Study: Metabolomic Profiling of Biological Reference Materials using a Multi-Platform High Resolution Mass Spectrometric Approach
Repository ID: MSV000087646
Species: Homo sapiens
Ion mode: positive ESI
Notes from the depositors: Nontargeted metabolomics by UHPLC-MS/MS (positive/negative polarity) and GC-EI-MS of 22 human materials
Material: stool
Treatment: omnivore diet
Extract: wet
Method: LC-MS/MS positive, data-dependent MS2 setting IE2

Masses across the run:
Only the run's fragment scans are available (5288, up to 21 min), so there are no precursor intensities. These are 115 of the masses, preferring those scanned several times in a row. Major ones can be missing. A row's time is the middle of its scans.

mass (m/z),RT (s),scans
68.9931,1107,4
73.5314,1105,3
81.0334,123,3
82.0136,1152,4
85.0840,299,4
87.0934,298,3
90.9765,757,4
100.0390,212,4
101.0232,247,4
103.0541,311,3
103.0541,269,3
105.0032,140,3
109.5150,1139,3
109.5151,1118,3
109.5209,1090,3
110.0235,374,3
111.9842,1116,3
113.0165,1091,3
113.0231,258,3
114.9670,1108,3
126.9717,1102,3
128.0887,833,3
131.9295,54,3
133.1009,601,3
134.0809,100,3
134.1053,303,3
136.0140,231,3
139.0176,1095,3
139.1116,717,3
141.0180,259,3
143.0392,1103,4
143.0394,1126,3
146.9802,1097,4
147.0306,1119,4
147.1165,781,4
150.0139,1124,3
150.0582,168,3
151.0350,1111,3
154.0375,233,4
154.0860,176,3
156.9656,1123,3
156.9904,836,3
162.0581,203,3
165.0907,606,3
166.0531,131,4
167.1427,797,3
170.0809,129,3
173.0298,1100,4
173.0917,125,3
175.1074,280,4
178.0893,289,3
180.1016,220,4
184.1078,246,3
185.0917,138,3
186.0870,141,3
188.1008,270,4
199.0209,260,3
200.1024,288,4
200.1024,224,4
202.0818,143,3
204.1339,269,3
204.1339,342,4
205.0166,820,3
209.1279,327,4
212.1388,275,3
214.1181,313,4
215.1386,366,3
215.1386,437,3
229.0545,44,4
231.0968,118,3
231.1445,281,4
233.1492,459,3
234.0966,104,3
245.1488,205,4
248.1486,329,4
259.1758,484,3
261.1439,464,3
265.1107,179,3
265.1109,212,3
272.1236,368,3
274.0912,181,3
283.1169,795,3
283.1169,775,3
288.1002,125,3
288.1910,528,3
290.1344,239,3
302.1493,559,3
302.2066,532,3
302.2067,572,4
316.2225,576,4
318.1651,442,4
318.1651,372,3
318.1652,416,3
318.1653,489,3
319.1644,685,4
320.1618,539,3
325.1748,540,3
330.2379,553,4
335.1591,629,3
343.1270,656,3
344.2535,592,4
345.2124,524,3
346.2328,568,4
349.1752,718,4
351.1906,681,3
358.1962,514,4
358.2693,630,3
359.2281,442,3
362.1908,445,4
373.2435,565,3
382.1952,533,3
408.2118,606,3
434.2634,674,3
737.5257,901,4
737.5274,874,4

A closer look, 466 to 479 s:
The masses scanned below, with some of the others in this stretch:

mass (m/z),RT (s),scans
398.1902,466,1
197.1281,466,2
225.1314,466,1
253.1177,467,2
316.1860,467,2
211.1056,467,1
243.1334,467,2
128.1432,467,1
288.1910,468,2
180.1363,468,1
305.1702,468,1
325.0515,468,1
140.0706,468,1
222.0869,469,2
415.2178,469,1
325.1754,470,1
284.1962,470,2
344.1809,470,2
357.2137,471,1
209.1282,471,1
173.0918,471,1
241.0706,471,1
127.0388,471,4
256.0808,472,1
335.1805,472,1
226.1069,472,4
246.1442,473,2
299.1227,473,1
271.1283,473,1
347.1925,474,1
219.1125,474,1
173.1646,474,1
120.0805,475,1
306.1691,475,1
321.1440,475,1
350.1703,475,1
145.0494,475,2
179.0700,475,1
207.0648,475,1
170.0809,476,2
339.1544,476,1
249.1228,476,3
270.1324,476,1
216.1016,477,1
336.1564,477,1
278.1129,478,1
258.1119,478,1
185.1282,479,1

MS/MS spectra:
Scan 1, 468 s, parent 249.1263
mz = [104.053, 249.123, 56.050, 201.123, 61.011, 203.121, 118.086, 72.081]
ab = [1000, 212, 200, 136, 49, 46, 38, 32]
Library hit: met-val; C10H20N2O3S; [M+H]+; CSCCC(N)C(=O)NC(C(=O)O)C(C)C.
Annotated peaks: 203.121: C9H19N2OS+ loss of CH2O2; 201.123: C9H17N2O3+ loss of CH4S; 118.086: C5H12NO2+ (*NC(C(=O)O)C(C)C); 104.053: C4H10NS+ (*C(N)CCSC); 72.081: C4H10N+ valine immonium; 61.011: C2H5S+; 56.050: C3H6N+

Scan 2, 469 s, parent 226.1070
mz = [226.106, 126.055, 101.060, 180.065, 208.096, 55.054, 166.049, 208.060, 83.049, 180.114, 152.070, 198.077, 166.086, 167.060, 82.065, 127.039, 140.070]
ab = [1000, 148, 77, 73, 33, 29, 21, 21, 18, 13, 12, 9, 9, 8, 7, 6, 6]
Ion C11H16NO4+, likely [M+H]+ of C11H15NO4; structure open. Confidence 0.93.
Annotated peaks: 226.106: precursor; 208.096: C11H14NO3+ loss of H2O; 198.077: C9H12NO4+ loss of C2H4; 180.065: C9H10NO3+ loss of C2H6O; 166.086: C9H12NO2+ loss of C2H4O2; 166.049: C8H8NO3+ loss of C3H8O; 152.070: C8H10NO2+ loss of C3H6O2; 127.039: C6H7O3+ loss of C5H9NO; 126.055: C6H8NO2+; 101.060: C5H9O2+; 83.049: C5H7O+; 82.065: C5H8N+; 55.054: C4H7+
Possible structures for C11H15NO4 [M+H]+ (probability): 5-(3-hydroxy-2-methyl-4-oxo-1-pyridinyl)pentanoic acid, Cc1c(O)c(=O)ccn1CCCCC(=O)O 4%; Cc1cc(O)cc(=O)n1CCCCC(=O)O (in silico) 4%; 4-(3,4-dimethyl-2,5-dioxopyrrol-1-yl)pentanoic acid, CC1=C(C)C(=O)N(C(C)CCC(=O)O)C1=O 3%; not listed 89%

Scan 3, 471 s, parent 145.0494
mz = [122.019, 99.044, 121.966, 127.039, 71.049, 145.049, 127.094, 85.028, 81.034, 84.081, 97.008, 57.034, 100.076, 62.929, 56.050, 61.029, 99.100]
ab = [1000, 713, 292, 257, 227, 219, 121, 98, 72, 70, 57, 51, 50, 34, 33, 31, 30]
The ion is C6H9O4+. A better scan would help confirm this.

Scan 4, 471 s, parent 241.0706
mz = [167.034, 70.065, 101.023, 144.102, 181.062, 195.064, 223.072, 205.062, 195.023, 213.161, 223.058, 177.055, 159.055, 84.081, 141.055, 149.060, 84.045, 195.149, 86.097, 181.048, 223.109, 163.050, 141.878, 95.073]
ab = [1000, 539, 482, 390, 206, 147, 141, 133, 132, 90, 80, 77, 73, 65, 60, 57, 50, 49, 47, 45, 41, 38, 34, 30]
Small ions: 141.055 C7H9O3+, 101.023 C4H5O3+, 84.045 C4H6NO+, 70.065 C4H8N+. Often a marker: 70.065 (proline immonium); isomers are possible. No formula scored well. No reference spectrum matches.

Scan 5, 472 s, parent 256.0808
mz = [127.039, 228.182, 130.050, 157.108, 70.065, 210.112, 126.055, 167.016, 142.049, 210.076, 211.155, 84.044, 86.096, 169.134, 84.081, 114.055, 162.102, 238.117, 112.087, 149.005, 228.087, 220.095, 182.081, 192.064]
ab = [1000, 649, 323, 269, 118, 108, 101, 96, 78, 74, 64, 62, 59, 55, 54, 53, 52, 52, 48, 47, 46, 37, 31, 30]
The ion is C11H14NO6+. Confidence 0.95.
Annotated peaks: 228.087: C10H14NO5+ loss of CO; 210.076: C10H12NO4+ loss of CH2O2; 142.049: C6H8NO3+; 130.050: C5H8NO3+; 127.039: C6H7O3+; 126.055: C6H8NO2+; 114.055: C5H8NO2+; 84.081: C5H10N+; 84.044: C4H6NO+; 70.065: C4H8N+

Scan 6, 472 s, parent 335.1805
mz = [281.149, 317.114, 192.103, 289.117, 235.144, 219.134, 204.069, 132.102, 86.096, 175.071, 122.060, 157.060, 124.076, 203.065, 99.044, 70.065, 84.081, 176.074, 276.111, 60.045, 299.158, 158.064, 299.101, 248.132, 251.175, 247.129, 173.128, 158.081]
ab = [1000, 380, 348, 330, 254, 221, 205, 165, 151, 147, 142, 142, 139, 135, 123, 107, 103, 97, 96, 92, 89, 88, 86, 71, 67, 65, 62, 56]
Ion C14H27N2O7+, likely [M+H]+ of C14H26N2O7; structure open. A better scan would help confirm this. Confidence 0.79.
Annotated peaks: 281.149: C14H21N2O4+ loss of 3 H2O; 247.129: C10H19N2O5+ loss of C4H8O2; 235.144: C13H19N2O2+; 219.134: C9H19N2O4+; 203.065: C7H11N2O5+; 192.103: C11H14NO2+; 175.071: C6H11N2O4+; 173.128: C8H17N2O2+; 158.081: C7H12NO3+; 157.060: C6H9N2O3+; 132.102: C6H14NO2+; 124.076: C7H10NO+; 122.060: C7H8NO+; 99.044: C5H7O2+; 86.096: C5H12N+; 84.081: C5H10N+; 70.065: C4H8N+; 60.045: C2H6NO+

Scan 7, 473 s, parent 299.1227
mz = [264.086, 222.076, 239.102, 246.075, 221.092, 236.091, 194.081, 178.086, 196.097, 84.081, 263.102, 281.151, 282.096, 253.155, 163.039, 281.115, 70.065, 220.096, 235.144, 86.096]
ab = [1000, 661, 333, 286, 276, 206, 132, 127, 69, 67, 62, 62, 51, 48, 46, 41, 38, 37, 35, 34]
The ion is C13H19N2O6+. Confidence 0.94.
Annotated peaks: 282.096: C13H16NO6+ loss of NH3; 264.086: C13H14NO5+ loss of H2O + NH3; 263.102: C13H15N2O4+ loss of 2 H2O; 246.075: C13H12NO4+ loss of 2 H2O + NH3; 239.102: C11H15N2O4+ loss of C2H4O2; 236.091: C12H14NO4+ loss of CH5NO2; 222.076: C11H12NO4+ loss of C2H7NO2; 221.092: C11H13N2O3+ loss of C2H6O3; 196.097: C10H14NO3+; 194.081: C10H12NO3+; 178.086: C10H12NO2+; 163.039: C9H7O3+; 84.081: C5H10N+

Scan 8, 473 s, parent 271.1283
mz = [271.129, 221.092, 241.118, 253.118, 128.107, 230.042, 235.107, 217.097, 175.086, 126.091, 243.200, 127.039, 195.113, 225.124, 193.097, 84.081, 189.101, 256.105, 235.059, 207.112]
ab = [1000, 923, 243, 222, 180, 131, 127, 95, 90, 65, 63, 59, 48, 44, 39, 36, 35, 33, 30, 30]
Ion C12H19N2O5+, likely [M+H]+ of C12H18N2O5; structure open. Confidence 0.92.
Annotated peaks: 271.129: precursor; 253.118: C12H17N2O4+ loss of H2O; 241.118: C11H17N2O4+ loss of CH2O; 235.107: C12H15N2O3+ loss of 2 H2O; 221.092: C11H13N2O3+; 217.097: C12H13N2O2+ loss of 3 H2O; 195.113: C10H15N2O2+ loss of C2H4O3; 193.097: C10H13N2O2+ loss of C2H6O3; 175.086: C10H11N2O+; 128.107: C7H14NO+; 127.039: C6H7O3+; 126.091: C7H12NO+

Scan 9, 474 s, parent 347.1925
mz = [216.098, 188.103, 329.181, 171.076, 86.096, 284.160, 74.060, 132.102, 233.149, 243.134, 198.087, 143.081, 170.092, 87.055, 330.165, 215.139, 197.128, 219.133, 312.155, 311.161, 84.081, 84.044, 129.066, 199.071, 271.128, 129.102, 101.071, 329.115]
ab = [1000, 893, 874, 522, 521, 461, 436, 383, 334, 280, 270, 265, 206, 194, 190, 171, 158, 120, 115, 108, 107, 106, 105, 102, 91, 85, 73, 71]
Ion C14H27N4O6+, likely [M+H]+ of C14H26N4O6; structure open. Confidence 0.97.
Annotated peaks: 330.165: C14H24N3O6+ loss of NH3; 329.181: C14H25N4O5+ loss of H2O; 312.155: C14H22N3O5+ loss of H2O + NH3; 284.160: C13H22N3O4+ loss of CH5NO2; 271.128: C12H19N2O5+ loss of C2H8N2O; 243.134: C11H19N2O4+; 233.149: C10H21N2O4+; 219.133: C9H19N2O4+; 216.098: C8H14N3O4+; 215.139: C10H19N2O3+; 199.071: C8H11N2O4+; 198.087: C8H12N3O3+; 197.128: C10H17N2O2+; 188.103: C7H14N3O3+; 171.076: C7H11N2O3+; 170.092: C7H12N3O2+; 143.081: C6H11N2O2+; 132.102: C6H14NO2+; 129.102: C6H13N2O+; 129.066: C5H9N2O2+; 101.071: C4H9N2O+; 87.055: C3H7N2O+; 86.096: C5H12N+; 84.081: C5H10N+; 84.044: C4H6NO+; 74.060: C3H8NO+

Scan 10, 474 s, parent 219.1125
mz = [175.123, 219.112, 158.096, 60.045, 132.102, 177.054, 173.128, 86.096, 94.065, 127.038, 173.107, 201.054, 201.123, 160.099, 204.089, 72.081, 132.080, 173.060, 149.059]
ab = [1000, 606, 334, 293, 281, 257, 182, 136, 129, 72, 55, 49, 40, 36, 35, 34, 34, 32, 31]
Tentative composition C12H15N2O2+. Confidence 0.52.
Annotated peaks: 219.112: precursor; 175.123: C11H15N2+ loss of CO2; 173.107: C11H13N2+ loss of CH2O2; 158.096: C11H12N+ loss of CH3NO2; 94.065: C6H8N+; 60.045: C2H6NO+

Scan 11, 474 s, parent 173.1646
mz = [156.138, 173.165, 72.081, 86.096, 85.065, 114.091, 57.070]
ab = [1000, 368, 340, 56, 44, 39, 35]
Ion C9H21N2O+, likely [M+H]+ of C9H20N2O; structure open. Confidence 0.99.
Annotated peaks: 173.165: precursor; 156.138: C9H18NO+ loss of NH3; 86.096: C5H12N+ loss of C4H9NO; 85.065: C5H9O+ loss of C4H12N2; 72.081: C4H10N+

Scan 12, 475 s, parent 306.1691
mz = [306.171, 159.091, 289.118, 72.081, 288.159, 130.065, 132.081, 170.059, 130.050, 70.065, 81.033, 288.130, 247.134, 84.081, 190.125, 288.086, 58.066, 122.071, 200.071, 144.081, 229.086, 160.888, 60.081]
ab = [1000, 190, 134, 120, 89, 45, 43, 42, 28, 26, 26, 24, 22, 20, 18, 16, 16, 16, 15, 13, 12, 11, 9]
Tentative composition C17H24NO4+. The call may need more than this one scan.

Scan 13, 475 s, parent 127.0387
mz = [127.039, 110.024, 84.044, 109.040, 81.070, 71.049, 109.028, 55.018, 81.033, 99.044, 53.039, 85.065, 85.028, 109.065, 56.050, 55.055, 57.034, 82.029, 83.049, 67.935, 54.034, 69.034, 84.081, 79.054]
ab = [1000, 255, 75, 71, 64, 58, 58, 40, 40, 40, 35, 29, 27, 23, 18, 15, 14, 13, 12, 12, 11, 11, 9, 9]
The ion is C6H7O3+.

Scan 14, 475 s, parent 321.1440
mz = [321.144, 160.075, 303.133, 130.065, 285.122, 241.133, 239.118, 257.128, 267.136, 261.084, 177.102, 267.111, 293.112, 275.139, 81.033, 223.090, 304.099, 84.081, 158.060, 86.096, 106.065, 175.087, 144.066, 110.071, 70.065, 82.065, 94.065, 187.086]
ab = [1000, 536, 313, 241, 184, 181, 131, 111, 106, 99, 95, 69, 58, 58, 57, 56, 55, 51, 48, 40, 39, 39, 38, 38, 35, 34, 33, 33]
The ion is C16H21N2O5+. Confidence 0.98.
Annotated peaks: 321.144: precursor; 303.133: C16H19N2O4+ loss of H2O; 293.112: C14H17N2O5+ loss of C2H4; 285.122: C16H17N2O3+ loss of 2 H2O; 275.139: C15H19N2O3+ loss of CH2O2; 267.111: C13H17NO5+•; 257.128: C15H17N2O2+ loss of CH2O2 + H2O; 241.133: C15H17N2O+ loss of CH4O4; 239.118: C15H15N2O+; 187.086: C11H11N2O+; 177.102: C10H13N2O+; 175.087: C10H11N2O+; 160.075: C10H10NO+; 158.060: C10H8NO+; 144.066: C6H10NO3+; 130.065: C9H8N+; 106.065: C7H8N+; 94.065: C6H8N+; 86.096: C5H12N+; 84.081: C5H10N+; 82.065: C5H8N+; 81.033: C5H5O+; 70.065: C4H8N+

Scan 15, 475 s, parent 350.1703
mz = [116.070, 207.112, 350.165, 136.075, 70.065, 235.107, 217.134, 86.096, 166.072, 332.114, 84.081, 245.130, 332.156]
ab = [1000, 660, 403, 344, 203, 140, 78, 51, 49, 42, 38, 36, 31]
Likely Ala-Tyr-Pro, CC(N)C(=O)NC(Cc1ccc(O)cc1)C(=O)N1CCCC1C(=O)O or a close isomer (C17H23N3O5, [M+H]+). Confidence 0.72.
Annotated peaks: 235.107: C12H15N2O3+; 217.134: C13H17N2O+; 207.112: C11H15N2O2+; 136.075: C8H10NO+; 116.070: C5H10NO2+; 86.096: C5H12N+; 70.065: C4H8N+

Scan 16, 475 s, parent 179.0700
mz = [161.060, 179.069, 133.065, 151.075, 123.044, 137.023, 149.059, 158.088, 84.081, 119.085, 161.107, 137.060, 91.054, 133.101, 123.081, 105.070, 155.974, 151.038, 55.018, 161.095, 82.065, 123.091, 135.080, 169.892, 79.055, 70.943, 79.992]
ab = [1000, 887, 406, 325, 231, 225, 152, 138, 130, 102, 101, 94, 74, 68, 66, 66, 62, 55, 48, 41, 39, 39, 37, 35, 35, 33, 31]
Formula only (level 4): ion C10H11O3+; adduct uncertain.
Annotated peaks: 179.069: precursor; 161.060: C10H9O2+ loss of H2O; 151.075: C9H11O2+ loss of CO; 151.038: C8H7O3+ loss of C2H4; 149.059: C9H9O2+ loss of CH2O; 137.060: C8H9O2+ loss of C2H2O; 137.023: C7H5O3+ loss of C3H6; 133.065: C9H9O+ loss of CH2O2; 123.081: C8H11O+ loss of C2O2; 123.044: C7H7O2+ loss of C3H4O; 105.070: C8H9+ loss of C2H2O3; 91.054: C7H7+ loss of C3H4O3; 55.018: C3H3O+

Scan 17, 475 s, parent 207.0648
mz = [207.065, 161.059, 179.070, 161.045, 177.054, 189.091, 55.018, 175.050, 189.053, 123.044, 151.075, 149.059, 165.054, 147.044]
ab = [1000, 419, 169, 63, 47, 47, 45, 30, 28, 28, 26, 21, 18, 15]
Ion C11H11O4+, likely [M+H]+ of C11H10O4; structure open. Confidence 0.76.
Annotated peaks: 207.065: precursor; 189.053: C11H9O3+ loss of H2O; 179.070: C10H11O3+ loss of CO; 177.054: C10H9O3+ loss of CH2O; 165.054: C9H9O3+ loss of C2H2O; 161.059: C10H9O2+ loss of CH2O2; 151.075: C9H11O2+ loss of C2O2; 149.059: C9H9O2+ loss of C2H2O2; 123.044: C7H7O2+ loss of C4H4O2; 55.018: C3H3O+

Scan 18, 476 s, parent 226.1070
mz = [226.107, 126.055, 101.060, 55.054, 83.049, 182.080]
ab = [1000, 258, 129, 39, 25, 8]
Tentative composition C11H16NO4+. Confidence 0.63.
Annotated peaks: 226.107: precursor; 126.055: C6H8NO2+; 101.060: C5H9O2+; 83.049: C5H7O+; 55.054: C4H7+
Possible structures for C11H15NO4 [M+H]+ (probability): 5-(3-hydroxy-2-methyl-4-oxo-1-pyridinyl)pentanoic acid, Cc1c(O)c(=O)ccn1CCCCC(=O)O 35%; not listed 65%

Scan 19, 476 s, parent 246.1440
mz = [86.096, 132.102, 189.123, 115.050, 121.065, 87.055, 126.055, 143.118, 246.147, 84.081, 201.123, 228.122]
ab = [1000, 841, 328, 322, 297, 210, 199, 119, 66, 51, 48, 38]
The ion is C10H20N3O4+. Confidence 1.00.
Annotated peaks: 246.147: precursor; 201.123: C9H17N2O3+ loss of CH3NO; 189.123: C8H17N2O3+ loss of C2H3NO; 143.118: C7H15N2O+; 132.102: C6H14NO2+; 126.055: C6H8NO2+; 121.065: C8H9O+; 115.050: C4H7N2O2+; 87.055: C3H7N2O+; 86.096: C5H12N+; 84.081: C5H10N+

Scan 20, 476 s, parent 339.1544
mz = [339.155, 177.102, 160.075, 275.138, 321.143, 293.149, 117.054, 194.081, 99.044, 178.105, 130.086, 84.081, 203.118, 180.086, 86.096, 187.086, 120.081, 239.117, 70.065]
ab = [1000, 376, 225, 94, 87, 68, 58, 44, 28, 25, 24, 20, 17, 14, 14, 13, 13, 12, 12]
Ion C16H23N2O6+, likely [M+H]+ of C16H22N2O6; structure open. Confidence 0.96.
Annotated peaks: 339.155: precursor; 321.143: C16H21N2O5+ loss of H2O; 293.149: C15H21N2O4+ loss of CH2O2; 275.138: C15H19N2O3+ loss of CH2O2 + H2O; 203.118: C12H15N2O+; 194.081: C10H12NO3+; 177.102: C10H13N2O+; 160.075: C10H10NO+; 130.086: C6H12NO2+; 117.054: C5H9O3+; 99.044: C5H7O2+; 84.081: C5H10N+

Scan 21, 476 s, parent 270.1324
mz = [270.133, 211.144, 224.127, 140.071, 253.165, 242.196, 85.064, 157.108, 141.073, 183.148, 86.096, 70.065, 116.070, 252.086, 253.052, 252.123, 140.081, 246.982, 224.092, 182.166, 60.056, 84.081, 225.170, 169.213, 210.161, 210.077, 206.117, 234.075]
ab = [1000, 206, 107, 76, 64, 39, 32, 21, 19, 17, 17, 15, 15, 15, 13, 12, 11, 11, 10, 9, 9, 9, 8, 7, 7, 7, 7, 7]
Mass differences fit CH2O2 to 224.127. Small ions: 157.108 C6H13N4O+, 140.071 C7H10NO2+, 116.070 C5H10NO2+, 86.096 C5H12N+, 85.064 C5H9O+, 70.065 C4H8N+. No formula scored well. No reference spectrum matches.

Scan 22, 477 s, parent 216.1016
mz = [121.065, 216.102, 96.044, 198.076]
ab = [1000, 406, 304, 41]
The ion is C13H14NO2+. Confidence 0.91.
Annotated peaks: 216.102: precursor; 121.065: C8H9O+ loss of C5H5NO; 96.044: C5H6NO+

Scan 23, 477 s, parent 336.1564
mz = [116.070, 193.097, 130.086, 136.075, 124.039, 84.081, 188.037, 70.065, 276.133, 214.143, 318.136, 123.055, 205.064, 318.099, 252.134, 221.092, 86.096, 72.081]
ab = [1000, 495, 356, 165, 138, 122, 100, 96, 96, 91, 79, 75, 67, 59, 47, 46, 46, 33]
Tentatively Gly-Tyr-Pro, NCC(=O)NC(Cc1ccc(O)cc1)C(=O)N1CCCC1C(=O)O or a related isomer (C16H21N3O5, [M+H]+). Confidence 0.69.
Annotated peaks: 276.133: C14H18N3O3+ loss of C2H4O2; 252.134: C12H18N3O3+ loss of C4H4O2; 221.092: C11H13N2O3+; 205.064: C15H9O+; 193.097: C10H13N2O2+; 136.075: C8H10NO+; 130.086: C6H12NO2+; 124.039: C6H6NO2+; 123.055: C6H7N2O+; 116.070: C5H10NO2+; 86.096: C5H12N+; 84.081: C5H10N+; 70.065: C4H8N+

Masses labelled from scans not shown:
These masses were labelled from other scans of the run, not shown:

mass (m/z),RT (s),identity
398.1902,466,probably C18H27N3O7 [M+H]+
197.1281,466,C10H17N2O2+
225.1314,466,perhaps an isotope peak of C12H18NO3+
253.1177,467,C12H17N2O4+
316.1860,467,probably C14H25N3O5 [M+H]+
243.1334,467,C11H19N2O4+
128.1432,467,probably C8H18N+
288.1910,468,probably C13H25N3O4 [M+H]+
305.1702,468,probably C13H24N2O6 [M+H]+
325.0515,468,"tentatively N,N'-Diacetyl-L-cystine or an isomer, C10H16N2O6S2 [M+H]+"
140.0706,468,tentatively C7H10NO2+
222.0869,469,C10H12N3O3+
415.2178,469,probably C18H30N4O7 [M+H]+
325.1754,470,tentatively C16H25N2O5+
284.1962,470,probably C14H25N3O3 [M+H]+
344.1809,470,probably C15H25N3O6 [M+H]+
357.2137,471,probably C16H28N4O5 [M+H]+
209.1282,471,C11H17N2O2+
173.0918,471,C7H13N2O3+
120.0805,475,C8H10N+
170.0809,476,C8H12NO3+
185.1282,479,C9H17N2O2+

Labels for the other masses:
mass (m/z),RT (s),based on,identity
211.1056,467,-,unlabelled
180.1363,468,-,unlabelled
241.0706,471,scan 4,unlabelled
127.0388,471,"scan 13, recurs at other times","probably C6H7O3+ (perhaps background, or a peak's tail)"
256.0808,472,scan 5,C11H14NO6+
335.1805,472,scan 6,probably C14H26N2O7 [M+H]+
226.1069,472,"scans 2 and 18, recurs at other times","probably C11H15NO4 [M+H]+ (perhaps background, or a peak's tail)"
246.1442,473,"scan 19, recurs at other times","C10H20N3O4+ (perhaps background, or a peak's tail)"
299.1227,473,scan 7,C13H19N2O6+
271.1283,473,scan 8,probably C12H18N2O5 [M+H]+
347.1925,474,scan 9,probably C14H26N4O6 [M+H]+
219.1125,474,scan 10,tentatively C12H15N2O2+
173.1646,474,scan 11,probably C9H20N2O [M+H]+
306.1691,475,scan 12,tentatively C17H24NO4+
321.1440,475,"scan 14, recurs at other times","C16H21N2O5+ (perhaps background, or a peak's tail)"
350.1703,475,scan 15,"likely Ala-Tyr-Pro or an isomer, C17H23N3O5 [M+H]+"
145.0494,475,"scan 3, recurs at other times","probably C6H9O4+ (perhaps background, or a peak's tail)"
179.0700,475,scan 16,C10H11O3+
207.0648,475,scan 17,probably C11H10O4 [M+H]+
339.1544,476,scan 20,probably C16H22N2O6 [M+H]+
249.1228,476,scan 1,"putatively met-val, C10H20N2O3S [M+H]+"
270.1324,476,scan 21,unlabelled
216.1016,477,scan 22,C13H14NO2+
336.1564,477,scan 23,"tentatively Gly-Tyr-Pro or an isomer, C16H21N3O5 [M+H]+"
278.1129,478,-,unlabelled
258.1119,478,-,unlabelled